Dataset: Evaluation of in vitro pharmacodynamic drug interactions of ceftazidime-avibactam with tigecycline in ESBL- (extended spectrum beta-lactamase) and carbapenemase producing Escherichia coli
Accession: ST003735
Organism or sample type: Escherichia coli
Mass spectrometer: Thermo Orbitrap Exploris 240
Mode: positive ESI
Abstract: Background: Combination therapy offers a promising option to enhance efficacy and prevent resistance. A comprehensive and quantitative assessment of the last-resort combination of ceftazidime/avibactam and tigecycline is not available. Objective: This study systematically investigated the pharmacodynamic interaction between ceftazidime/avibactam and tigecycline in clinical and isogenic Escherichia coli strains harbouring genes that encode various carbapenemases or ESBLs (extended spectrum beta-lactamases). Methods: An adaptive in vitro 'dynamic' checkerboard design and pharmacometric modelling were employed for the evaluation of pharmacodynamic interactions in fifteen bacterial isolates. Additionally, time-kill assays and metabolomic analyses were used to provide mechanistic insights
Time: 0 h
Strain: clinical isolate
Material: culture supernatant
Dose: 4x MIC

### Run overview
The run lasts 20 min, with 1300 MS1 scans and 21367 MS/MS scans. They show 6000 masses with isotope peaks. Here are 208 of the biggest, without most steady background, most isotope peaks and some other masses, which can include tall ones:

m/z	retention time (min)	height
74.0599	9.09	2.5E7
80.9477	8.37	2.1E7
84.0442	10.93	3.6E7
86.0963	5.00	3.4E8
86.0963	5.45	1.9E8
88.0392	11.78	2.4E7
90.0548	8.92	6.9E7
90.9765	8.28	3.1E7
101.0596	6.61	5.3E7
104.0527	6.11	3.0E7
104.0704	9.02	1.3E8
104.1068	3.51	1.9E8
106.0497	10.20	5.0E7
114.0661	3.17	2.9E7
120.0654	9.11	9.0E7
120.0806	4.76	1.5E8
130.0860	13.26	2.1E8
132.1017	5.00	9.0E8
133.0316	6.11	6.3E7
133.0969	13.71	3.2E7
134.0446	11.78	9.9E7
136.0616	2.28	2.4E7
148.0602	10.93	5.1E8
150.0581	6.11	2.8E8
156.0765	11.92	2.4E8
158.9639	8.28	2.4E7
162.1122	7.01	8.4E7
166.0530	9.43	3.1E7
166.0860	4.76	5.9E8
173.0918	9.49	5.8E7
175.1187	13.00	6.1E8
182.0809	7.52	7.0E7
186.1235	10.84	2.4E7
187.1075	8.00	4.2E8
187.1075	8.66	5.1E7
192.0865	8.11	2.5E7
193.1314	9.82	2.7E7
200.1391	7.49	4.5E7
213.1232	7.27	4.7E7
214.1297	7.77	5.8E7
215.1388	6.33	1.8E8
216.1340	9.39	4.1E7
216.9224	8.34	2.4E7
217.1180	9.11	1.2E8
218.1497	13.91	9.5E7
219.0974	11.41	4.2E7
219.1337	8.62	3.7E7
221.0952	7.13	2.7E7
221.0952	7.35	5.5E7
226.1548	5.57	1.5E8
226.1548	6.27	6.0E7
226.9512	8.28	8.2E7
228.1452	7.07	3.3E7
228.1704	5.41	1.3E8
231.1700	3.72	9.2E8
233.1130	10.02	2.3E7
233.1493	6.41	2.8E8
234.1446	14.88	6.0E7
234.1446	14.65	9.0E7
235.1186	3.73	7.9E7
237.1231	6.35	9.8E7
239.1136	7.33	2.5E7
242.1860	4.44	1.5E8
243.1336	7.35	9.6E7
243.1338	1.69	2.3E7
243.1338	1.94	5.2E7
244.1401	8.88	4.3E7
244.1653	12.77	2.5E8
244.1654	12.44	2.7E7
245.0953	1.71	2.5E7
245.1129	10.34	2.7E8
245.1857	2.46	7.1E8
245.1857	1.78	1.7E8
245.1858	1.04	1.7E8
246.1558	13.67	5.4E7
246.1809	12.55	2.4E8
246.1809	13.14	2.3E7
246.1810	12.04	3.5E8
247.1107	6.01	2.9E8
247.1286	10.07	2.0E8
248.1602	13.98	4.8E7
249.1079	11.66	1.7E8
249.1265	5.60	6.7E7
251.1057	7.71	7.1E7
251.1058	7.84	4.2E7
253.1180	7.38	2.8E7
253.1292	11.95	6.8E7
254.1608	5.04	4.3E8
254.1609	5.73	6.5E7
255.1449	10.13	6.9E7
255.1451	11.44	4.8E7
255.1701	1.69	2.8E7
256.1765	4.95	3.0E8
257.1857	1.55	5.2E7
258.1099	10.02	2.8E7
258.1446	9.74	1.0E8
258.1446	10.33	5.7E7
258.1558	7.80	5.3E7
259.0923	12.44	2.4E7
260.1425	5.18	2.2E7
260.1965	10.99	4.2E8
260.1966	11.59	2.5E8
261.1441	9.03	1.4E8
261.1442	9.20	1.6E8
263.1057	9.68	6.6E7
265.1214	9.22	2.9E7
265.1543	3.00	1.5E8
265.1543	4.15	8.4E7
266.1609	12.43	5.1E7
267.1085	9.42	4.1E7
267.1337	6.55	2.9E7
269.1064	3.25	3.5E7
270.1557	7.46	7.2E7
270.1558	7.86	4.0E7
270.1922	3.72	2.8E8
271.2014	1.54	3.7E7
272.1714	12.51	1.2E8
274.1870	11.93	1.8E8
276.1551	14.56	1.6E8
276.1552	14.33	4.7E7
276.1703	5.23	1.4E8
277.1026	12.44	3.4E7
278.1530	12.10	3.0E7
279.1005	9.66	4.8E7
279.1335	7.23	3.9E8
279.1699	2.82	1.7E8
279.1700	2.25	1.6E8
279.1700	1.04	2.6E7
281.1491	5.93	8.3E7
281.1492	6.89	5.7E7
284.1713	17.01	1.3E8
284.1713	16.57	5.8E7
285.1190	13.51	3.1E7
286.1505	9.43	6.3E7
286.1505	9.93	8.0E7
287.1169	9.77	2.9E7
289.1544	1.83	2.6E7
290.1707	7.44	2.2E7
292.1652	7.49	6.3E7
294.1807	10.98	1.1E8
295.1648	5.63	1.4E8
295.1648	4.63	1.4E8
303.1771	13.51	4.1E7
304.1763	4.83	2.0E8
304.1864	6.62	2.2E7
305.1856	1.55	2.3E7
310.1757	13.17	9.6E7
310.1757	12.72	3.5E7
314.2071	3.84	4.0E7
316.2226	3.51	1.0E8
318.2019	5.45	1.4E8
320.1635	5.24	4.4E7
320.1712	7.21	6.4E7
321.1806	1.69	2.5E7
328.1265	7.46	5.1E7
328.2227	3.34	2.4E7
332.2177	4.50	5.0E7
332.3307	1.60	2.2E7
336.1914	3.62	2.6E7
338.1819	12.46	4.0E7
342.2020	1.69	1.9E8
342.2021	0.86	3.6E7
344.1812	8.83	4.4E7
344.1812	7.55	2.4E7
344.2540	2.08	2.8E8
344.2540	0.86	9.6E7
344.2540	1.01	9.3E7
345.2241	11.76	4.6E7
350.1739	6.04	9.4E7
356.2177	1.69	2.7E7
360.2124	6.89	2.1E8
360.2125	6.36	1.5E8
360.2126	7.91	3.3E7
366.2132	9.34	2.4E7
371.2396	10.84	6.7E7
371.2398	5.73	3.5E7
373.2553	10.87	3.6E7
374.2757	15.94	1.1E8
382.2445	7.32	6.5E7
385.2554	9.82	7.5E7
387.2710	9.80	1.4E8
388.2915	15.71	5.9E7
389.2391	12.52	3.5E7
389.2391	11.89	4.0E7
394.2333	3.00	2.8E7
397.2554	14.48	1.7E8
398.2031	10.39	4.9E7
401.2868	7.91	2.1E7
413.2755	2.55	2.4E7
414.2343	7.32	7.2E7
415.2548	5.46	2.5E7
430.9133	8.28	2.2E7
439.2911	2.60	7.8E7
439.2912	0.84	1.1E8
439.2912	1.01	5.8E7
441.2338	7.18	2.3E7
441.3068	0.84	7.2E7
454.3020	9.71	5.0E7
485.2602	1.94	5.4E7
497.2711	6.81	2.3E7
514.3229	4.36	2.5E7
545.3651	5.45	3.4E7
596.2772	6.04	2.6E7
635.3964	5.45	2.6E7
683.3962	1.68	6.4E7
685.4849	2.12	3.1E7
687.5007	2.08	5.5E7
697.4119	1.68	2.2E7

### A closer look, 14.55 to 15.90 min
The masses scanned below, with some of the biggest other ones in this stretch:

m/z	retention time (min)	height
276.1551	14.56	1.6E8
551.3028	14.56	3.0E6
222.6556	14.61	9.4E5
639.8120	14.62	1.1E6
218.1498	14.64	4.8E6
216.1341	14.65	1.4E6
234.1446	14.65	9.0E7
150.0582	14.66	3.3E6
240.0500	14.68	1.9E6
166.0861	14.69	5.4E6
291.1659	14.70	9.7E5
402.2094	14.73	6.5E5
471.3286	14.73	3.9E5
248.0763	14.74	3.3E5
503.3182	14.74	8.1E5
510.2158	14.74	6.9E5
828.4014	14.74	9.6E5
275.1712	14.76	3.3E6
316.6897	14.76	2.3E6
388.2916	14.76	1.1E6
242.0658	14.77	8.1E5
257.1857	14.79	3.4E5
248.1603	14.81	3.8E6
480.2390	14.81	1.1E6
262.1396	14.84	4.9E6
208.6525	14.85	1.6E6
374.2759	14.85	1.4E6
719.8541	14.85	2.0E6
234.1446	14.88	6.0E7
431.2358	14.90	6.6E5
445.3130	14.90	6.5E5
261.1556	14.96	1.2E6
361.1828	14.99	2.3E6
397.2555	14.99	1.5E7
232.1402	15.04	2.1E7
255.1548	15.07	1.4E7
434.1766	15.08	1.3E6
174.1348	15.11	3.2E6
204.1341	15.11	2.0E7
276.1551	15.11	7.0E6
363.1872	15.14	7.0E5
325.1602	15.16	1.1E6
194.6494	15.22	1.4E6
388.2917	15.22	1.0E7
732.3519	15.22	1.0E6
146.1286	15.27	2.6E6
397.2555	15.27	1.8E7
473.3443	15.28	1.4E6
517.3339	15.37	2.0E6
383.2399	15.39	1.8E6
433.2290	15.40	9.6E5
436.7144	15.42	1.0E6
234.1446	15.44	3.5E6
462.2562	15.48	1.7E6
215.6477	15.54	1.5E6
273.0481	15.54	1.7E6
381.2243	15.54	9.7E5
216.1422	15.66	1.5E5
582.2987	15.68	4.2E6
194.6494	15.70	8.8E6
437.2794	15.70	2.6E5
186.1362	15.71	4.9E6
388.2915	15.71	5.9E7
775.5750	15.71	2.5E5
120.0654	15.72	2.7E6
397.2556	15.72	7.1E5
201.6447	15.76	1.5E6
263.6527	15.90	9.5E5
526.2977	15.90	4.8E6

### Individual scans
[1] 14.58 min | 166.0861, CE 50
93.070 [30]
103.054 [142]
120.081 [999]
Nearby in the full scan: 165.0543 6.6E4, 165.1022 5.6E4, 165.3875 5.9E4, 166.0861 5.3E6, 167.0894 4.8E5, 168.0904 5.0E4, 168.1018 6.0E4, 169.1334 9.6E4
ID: Assigned ions: 120.081 C8H10N+, 103.054 C8H7+, 93.070 C7H9+. [M+H]+, C9H11NO2, NC(Cc1ccccc1)C(=O)O, Phenylalanine [level 2]. Belongs to Carboxylic acids and derivatives.

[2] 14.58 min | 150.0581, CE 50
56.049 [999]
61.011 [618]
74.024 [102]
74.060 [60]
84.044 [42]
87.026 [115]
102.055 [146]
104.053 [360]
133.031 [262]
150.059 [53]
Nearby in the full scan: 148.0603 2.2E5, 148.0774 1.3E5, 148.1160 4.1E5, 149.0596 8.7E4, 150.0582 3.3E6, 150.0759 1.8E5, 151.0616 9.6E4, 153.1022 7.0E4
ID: Fragment formulas: 133.031 C5H9O2S+, 104.053 C4H10NS+, 102.055 C4H8NO2+, 87.026 C4H7S+, 61.011 C2H5S+, 56.049 C3H6N+. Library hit: Methionine; C5H11NO2S; [M+H]+; CSCCC(N)C(=O)O. (Carboxylic acids and derivatives)

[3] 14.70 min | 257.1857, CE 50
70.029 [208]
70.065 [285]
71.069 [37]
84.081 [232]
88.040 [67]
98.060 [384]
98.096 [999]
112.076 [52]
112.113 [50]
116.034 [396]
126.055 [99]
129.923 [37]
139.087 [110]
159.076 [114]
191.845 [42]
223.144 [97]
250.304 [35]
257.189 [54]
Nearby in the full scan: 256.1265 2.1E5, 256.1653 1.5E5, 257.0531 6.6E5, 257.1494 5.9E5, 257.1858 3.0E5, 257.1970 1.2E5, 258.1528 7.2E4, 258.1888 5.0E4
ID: Composition C13H25N2O3+; not identified further.

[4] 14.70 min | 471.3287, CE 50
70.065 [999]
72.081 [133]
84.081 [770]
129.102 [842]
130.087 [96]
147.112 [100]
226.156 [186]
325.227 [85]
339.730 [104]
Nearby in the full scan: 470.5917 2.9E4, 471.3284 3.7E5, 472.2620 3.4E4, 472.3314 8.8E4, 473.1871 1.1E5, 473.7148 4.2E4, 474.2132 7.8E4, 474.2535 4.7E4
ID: Assigned ions: 129.102 C6H13N2O+, 70.065 C4H8N+. C22H43N6O5+; most likely C22H42N6O5 as [M+H]+. No structure assigned.
Candidates for C22H42N6O5 [M+H]+, with the chance of each:
  0.20 CC(C)C(NC(=O)C(CCCCN)NC(=O)C1CCCN1)C(=O)NC(CCCCN)C(=O)O (in silico)
  0.80 not listed

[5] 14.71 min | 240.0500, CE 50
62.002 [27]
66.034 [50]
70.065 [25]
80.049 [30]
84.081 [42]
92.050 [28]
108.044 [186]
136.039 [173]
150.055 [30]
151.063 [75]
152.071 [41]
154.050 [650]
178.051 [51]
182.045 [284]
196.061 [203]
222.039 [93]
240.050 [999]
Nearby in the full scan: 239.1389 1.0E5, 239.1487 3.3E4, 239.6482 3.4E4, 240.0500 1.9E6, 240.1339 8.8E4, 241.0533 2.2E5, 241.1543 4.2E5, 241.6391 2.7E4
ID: C10H10NO6+; most likely C10H9NO6 as [M+H]+. No structure assigned.

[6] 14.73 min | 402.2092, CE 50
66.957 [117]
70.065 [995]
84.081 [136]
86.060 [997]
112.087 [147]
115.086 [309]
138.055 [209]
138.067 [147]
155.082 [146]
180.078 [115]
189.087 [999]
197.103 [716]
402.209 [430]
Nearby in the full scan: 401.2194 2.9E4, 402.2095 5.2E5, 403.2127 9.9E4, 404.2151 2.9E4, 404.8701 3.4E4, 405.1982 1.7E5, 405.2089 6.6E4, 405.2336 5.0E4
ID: Assigned product ions: 197.103 C8H13N4O2+, 86.060 C4H8NO+, 70.065 C4H8N+. C15H28N7O6+; most likely C15H27N7O6 as [M+H]+. No structure assigned.
Candidates for C15H27N7O6 [M+H]+, with the chance of each:
  0.17 N=C(N)NCCCC(NC(=O)CN)C(=O)N1CC(O)CC1C(=O)NCC(=O)O (in silico)
  0.83 not listed

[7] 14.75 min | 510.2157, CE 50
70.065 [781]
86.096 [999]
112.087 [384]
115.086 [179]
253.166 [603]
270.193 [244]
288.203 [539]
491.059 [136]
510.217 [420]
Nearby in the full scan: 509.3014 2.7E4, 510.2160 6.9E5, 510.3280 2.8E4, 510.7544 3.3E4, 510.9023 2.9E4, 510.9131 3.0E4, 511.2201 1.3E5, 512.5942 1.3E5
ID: Peaks explained: 253.166 C12H21N4O2+, 86.096 C5H12N+, 70.065 C4H8N+. C18H36N7O6S2+; most likely C18H35N7O6S2 as [M+H]+. No structure assigned.
Candidates for C18H35N7O6S2 [M+H]+, with the chance of each:
  0.14 CC(C)CC(N)C(=O)NC(CCCNC(=N)N)C(=O)NC(CSSCC(N)C(=O)O)C(=O)O (in silico)
  0.07 CCC(C)C(N)C(=O)NC(CCCNC(=N)N)C(=O)NC(CSSCC(N)C(=O)O)C(=O)O (in silico)
  0.79 not listed

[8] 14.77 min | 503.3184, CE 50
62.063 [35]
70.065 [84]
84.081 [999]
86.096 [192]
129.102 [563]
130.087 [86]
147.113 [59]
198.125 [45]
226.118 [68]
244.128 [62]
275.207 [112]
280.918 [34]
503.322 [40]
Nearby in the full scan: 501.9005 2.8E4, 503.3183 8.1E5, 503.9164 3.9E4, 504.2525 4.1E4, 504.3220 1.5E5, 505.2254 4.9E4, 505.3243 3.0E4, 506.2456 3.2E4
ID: Peaks explained: 275.207 C12H27N4O3+, 130.087 C6H12NO2+, 129.102 C6H13N2O+, 86.096 C5H12N+, 84.081 C5H10N+, 70.065 C4H8N+. C22H43N6O7+; most likely C22H42N6O7 as [M+H]+. No structure assigned. Class: Polypeptides.
Candidates for C22H42N6O7 [M+H]+, with the chance of each:
  0.09 CCC(C)C(N)C(=O)NC(CC(=O)O)C(=O)NC(CCCCN)C(=O)NC(CCCCN)C(=O)O (in silico)
  0.03 CC(C)CC(N)C(=O)NC(CC(=O)O)C(=O)NC(CCCCN)C(=O)NC(CCCCN)C(=O)O (in silico)
  0.88 not listed

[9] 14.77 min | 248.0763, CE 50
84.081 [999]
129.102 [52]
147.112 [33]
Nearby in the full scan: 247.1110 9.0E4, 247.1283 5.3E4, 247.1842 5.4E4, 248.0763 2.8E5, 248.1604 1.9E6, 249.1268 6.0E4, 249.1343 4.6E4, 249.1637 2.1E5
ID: Low-mass fragments fit 84.081 C5H10N+. Commonly read as 84.081 (lysine or pipecolate immonium), though other structures fit. Candidate ion formulas, none certain: C9H14NO7+ 0.95. If right, neutral C9H13NO7, [M+H]+. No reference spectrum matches. The spectrum may be mixed.

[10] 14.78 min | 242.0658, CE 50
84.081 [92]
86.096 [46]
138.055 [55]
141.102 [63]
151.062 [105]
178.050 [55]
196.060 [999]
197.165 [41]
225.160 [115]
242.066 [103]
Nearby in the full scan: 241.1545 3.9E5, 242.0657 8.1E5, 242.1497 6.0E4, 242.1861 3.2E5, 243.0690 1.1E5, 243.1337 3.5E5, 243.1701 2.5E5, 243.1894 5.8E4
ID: C10H12NO6+; most likely C10H11NO6 as [M+H]+. No structure assigned.
Candidates for C10H11NO6 [M+H]+, with the chance of each:
  0.09 O=C(O)CN(CC(=O)O)c1ccc(O)c(O)c1 (in silico)
  0.03 O=C(O)CN(CC(=O)O)c1cc(O)cc(O)c1 (in silico)
  0.88 not listed

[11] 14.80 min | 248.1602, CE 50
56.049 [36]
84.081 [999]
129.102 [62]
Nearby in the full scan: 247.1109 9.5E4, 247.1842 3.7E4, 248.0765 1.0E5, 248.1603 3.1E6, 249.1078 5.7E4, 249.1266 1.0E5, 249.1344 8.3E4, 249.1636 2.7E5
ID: C10H22N3O4+; most likely C10H21N3O4 as [M+H]+. No structure assigned. Class: Carboxylic acids and derivatives.
Candidates for C10H21N3O4 [M+H]+, with the chance of each:
  0.31 Lysyl threonine, CC(O)C(NC(=O)C(N)CCCCN)C(=O)O
  0.05 Thr-Lys, CC(O)C(N)C(=O)NC(CCCCN)C(=O)O
  0.64 not listed

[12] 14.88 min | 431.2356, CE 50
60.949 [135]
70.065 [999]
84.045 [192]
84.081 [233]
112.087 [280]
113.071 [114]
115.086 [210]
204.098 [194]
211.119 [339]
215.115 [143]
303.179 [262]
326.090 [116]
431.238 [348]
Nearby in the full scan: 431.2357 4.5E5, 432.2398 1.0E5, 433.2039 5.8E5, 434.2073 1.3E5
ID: Peaks explained: 211.119 C9H15N4O2+, 112.087 C5H10N3+, 84.081 C5H10N+, 70.065 C4H8N+. C16H31N8O6+; most likely C16H30N8O6 as [M+H]+. No structure assigned. Class: Polypeptides.

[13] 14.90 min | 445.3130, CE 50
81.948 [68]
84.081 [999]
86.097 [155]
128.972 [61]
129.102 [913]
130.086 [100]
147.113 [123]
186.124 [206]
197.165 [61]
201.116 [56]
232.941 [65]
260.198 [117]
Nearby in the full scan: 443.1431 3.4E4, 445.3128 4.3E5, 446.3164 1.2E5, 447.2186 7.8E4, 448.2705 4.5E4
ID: Fragment formulas: 129.102 C6H13N2O+, 84.081 C5H10N+. C20H41N6O5+; most likely C20H40N6O5 as [M+H]+. No structure assigned. Class: Polypeptides.
Candidates for C20H40N6O5 [M+H]+, with the chance of each:
  0.06 CC(C)CC(NC(=O)CNC(=O)C(N)CCCCN)C(=O)NC(CCCCN)C(=O)O (in silico)
  0.05 CC(C)CC(NC(=O)C(CCCCN)NC(=O)CN)C(=O)NC(CCCCN)C(=O)O (in silico)
  0.89 not listed

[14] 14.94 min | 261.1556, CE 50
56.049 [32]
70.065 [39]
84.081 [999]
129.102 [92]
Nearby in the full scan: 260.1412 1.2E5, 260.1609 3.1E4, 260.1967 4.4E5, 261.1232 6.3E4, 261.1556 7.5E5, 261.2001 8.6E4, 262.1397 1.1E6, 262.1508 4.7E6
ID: C10H21N4O4+; most likely C10H20N4O4 as [M+H]+. No structure assigned. Class: Carboxylic acids and derivatives.

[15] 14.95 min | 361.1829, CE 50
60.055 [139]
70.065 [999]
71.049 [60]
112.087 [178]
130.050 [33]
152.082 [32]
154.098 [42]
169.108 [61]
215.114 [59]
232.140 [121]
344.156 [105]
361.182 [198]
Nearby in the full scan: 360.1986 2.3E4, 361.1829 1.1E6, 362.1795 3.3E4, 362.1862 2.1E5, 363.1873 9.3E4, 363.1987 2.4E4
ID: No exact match. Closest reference: Arg-gly-asp, N=C(N)NCCCC(N)C(=O)NCC(=O)NC(CC(=O)O)C(=O)O ([M+H]+ 347.1674), shifted by +14.0157 (+CH2). (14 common, 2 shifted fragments) Formula C13H24N6O6, [M+H]+. Reads as one more CH2 (methylated form or homolog).

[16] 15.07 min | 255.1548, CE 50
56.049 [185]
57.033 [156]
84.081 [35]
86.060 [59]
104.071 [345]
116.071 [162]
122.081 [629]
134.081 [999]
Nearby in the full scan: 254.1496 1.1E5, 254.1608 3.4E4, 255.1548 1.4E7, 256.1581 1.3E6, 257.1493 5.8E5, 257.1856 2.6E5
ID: C9H23N2O6+; most likely C9H22N2O6 as [M+H]+. No structure assigned.
Candidates for C9H22N2O6 [M+H]+, with the chance of each:
  0.21 OCC(CO)(CO)NCNC(CO)(CO)CO (in silico)
  0.79 not listed

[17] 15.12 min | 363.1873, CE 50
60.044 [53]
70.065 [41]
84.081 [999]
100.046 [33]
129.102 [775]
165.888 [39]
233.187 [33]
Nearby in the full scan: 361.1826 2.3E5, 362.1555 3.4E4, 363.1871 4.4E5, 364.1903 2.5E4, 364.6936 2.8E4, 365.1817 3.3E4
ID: C14H27N4O7+; most likely C14H26N4O7 as [M+H]+. No structure assigned.

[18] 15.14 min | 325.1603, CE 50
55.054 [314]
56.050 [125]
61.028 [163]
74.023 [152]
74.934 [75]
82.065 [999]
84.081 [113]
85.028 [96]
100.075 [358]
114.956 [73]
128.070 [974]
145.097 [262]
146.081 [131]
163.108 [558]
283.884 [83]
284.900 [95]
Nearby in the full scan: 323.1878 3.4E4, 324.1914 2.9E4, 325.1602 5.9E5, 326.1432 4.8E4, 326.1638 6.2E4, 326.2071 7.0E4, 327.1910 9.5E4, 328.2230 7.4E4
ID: Composition C12H25N2O8+; not identified further.

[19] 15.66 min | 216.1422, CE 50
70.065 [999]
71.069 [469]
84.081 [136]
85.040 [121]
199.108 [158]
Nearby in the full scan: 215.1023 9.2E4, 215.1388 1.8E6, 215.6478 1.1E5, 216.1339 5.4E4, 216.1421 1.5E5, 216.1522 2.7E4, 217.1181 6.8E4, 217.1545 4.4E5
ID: Likely H-Pro-Val-OH, CC(C)C(NC(=O)C1CCCN1)C(=O)O or a close isomer (C10H18N2O3, [M+H]+). Class: Carboxylic acids and derivatives. What was isolated is the M+1 isotope of that ion. The spectrum may be mixed.

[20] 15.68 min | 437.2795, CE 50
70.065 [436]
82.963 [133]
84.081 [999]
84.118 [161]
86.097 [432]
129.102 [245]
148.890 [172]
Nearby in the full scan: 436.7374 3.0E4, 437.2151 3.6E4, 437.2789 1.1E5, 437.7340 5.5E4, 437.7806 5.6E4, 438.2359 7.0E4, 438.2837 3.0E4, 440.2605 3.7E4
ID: Low-mass fragments fit 129.102 C6H13N2O+, 86.097 C5H12N+, 84.081 C5H10N+, 70.065 C4H8N+. Commonly read as 86.097 (leucine or isoleucine immonium), 84.081 (lysine or pipecolate immonium), 70.065 (proline immonium), though other structures fit. Candidate ion formulas, none certain: C27H37N2O3+ 0.89. If right, neutral C27H36N2O3, [M+H]+. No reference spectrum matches.

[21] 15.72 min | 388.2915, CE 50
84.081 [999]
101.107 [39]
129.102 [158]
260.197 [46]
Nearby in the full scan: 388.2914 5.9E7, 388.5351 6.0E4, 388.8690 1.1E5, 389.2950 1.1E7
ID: Peaks explained: 260.197 C12H26N3O3+, 129.102 C6H13N2O+, 84.081 C5H10N+. C18H38N5O4+; most likely C18H37N5O4 as [M+H]+. No structure assigned.
Candidates for C18H37N5O4 [M+H]+, with the chance of each:
  0.13 lysylleucyllysine, CC(C)CC(NC(=O)C(N)CCCCN)C(=O)NC(CCCCN)C(=O)O
  0.04 leucyllysyllysine, CC(C)CC(N)C(=O)NC(CCCCN)C(=O)NC(CCCCN)C(=O)O
  0.04 lysylisoleucyllysine, CCC(C)C(NC(=O)C(N)CCCCN)C(=O)NC(CCCCN)C(=O)O
  0.79 not listed

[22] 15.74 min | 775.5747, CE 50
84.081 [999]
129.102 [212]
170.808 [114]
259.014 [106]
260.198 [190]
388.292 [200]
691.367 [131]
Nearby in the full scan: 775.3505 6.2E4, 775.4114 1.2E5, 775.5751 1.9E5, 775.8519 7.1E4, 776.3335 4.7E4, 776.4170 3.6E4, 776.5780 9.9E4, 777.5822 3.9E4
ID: Elutes with scan 21, and the two masses fit one molecule, C18H37N5O4, as [M+H]+ there and [2M+H]+ here. That would make the ion C36H75N10O8+.

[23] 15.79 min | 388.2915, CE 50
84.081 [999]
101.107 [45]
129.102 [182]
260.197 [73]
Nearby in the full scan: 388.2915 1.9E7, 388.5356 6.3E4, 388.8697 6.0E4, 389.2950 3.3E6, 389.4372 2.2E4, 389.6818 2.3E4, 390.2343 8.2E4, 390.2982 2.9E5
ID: C18H38N5O4+; most likely C18H37N5O4 as [M+H]+. No structure assigned.
Candidates for C18H37N5O4 [M+H]+, with the chance of each:
  0.13 lysylleucyllysine, CC(C)CC(NC(=O)C(N)CCCCN)C(=O)NC(CCCCN)C(=O)O
  0.04 leucyllysyllysine, CC(C)CC(N)C(=O)NC(CCCCN)C(=O)NC(CCCCN)C(=O)O
  0.04 lysylisoleucyllysine, CCC(C)C(NC(=O)C(N)CCCCN)C(=O)NC(CCCCN)C(=O)O
  0.79 not listed

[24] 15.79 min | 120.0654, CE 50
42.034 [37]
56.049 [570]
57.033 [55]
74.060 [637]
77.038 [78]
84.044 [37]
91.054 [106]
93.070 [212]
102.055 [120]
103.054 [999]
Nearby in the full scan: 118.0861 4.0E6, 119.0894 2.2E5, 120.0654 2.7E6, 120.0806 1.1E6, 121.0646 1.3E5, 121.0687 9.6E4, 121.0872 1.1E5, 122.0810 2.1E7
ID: Losses from the precursor: H2O to 102.055, CH2O2 to 74.060, CH2O2 + H2O to 56.049. Composition C4H10NO3+; not identified further. Class: Carboxylic acids and derivatives.

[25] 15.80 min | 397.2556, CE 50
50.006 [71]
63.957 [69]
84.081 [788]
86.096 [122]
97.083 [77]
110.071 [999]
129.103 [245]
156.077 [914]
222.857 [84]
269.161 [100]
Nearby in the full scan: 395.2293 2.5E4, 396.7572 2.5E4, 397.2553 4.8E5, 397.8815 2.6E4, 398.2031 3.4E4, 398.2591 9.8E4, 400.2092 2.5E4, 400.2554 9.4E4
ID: [M+H]+ of C18H32N6O4; a weak lead is CC(C)CC(NC(=O)C(Cc1cnc[nH]1)NC(=O)C(N)CCCCN)C(=O)O or something close to it. Class: Polypeptides.

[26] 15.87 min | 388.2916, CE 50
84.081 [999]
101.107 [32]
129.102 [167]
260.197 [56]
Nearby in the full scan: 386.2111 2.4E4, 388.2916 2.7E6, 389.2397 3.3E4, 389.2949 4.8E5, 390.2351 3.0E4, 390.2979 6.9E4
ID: C18H38N5O4+; most likely C18H37N5O4 as [M+H]+. No structure assigned.
Candidates for C18H37N5O4 [M+H]+, with the chance of each:
  0.13 lysylleucyllysine, CC(C)CC(NC(=O)C(N)CCCCN)C(=O)NC(CCCCN)C(=O)O
  0.04 leucyllysyllysine, CC(C)CC(N)C(=O)NC(CCCCN)C(=O)NC(CCCCN)C(=O)O
  0.04 lysylisoleucyllysine, CCC(C)C(NC(=O)C(N)CCCCN)C(=O)NC(CCCCN)C(=O)O
  0.79 not listed

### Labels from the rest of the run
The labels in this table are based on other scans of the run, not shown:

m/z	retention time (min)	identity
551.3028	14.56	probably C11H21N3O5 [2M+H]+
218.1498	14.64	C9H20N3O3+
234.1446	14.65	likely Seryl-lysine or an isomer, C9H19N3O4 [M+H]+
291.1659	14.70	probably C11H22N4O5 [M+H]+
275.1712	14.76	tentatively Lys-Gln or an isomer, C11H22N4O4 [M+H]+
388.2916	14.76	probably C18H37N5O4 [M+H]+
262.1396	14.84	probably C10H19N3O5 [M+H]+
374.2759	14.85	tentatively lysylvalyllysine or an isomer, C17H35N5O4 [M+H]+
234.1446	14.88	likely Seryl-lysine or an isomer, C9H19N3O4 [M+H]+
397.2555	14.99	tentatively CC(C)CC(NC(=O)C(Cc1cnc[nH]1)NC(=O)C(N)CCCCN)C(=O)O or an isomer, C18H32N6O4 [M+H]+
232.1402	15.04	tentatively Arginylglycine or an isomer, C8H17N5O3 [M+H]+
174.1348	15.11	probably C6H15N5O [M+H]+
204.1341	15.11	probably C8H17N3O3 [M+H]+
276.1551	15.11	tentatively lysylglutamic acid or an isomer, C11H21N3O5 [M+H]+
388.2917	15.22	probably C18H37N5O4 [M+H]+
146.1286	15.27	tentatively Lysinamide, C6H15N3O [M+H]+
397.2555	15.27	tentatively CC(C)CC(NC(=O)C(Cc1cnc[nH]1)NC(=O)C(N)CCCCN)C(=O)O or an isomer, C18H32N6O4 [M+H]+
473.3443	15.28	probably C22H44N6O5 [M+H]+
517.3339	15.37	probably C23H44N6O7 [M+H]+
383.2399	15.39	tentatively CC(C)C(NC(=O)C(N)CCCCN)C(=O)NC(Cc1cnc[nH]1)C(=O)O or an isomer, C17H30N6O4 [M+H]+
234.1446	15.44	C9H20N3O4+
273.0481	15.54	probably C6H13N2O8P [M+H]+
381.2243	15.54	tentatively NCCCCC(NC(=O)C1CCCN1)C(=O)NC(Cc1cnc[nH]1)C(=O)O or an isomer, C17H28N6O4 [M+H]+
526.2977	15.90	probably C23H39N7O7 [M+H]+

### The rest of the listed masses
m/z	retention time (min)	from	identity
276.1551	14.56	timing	probably [M+H]+ of the molecule that gives 551.3028 (C11H21N3O5)
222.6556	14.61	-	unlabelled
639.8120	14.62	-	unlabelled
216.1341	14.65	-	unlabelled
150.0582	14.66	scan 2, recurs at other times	putatively Methionine, C5H11NO2S [M+H]+ (perhaps background, or a peak's tail)
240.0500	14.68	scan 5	probably C10H9NO6 [M+H]+
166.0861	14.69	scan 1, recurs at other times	putatively Phenylalanine, C9H11NO2 [M+H]+ (perhaps background, or a peak's tail)
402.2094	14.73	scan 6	probably C15H27N7O6 [M+H]+
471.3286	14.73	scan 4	probably C22H42N6O5 [M+H]+
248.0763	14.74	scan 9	unlabelled
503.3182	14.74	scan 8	probably C22H42N6O7 [M+H]+
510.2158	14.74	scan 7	probably C18H35N7O6S2 [M+H]+
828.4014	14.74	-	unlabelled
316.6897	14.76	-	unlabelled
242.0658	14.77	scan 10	probably C10H11NO6 [M+H]+
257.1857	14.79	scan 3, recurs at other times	C13H25N2O3+ (perhaps background, or a peak's tail)
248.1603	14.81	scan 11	probably C10H21N3O4 [M+H]+
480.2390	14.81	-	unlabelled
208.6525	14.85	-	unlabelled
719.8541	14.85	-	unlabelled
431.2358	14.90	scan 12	probably C16H30N8O6 [M+H]+
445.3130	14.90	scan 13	probably C20H40N6O5 [M+H]+
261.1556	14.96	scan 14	probably C10H20N4O4 [M+H]+
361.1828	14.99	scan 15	probably C13H24N6O6 [M+H]+
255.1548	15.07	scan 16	probably C9H22N2O6 [M+H]+
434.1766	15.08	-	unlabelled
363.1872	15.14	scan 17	probably C14H26N4O7 [M+H]+
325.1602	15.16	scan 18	C12H25N2O8+
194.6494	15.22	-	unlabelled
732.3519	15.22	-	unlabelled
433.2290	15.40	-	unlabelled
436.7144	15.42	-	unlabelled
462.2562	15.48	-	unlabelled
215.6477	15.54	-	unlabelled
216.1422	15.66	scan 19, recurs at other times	perhaps an isotope peak of C10H19N2O3+ (perhaps background, or a peak's tail)
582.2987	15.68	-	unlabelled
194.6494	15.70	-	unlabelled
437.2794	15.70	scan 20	unlabelled
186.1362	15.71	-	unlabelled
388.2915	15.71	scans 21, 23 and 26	probably C18H37N5O4 [M+H]+
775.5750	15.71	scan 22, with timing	probably [2M+H]+ of the molecule that gives 388.2915 (C18H37N5O4)
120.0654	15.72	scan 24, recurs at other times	C4H10NO3+ (perhaps background, or a peak's tail)
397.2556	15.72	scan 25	tentatively CC(C)CC(NC(=O)C(Cc1cnc[nH]1)NC(=O)C(N)CCCCN)C(=O)O or an isomer, C18H32N6O4 [M+H]+
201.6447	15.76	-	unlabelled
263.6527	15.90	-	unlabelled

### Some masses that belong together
- At 14.56 min, 2 masses probably come from one molecule, C11H21N3O5: 551.3028 [2M+H]+ and 276.1551 [M+H]+.
- At 15.71 min, 2 masses probably come from one molecule, C18H37N5O4: 388.2915 [M+H]+ and 775.5750 [2M+H]+.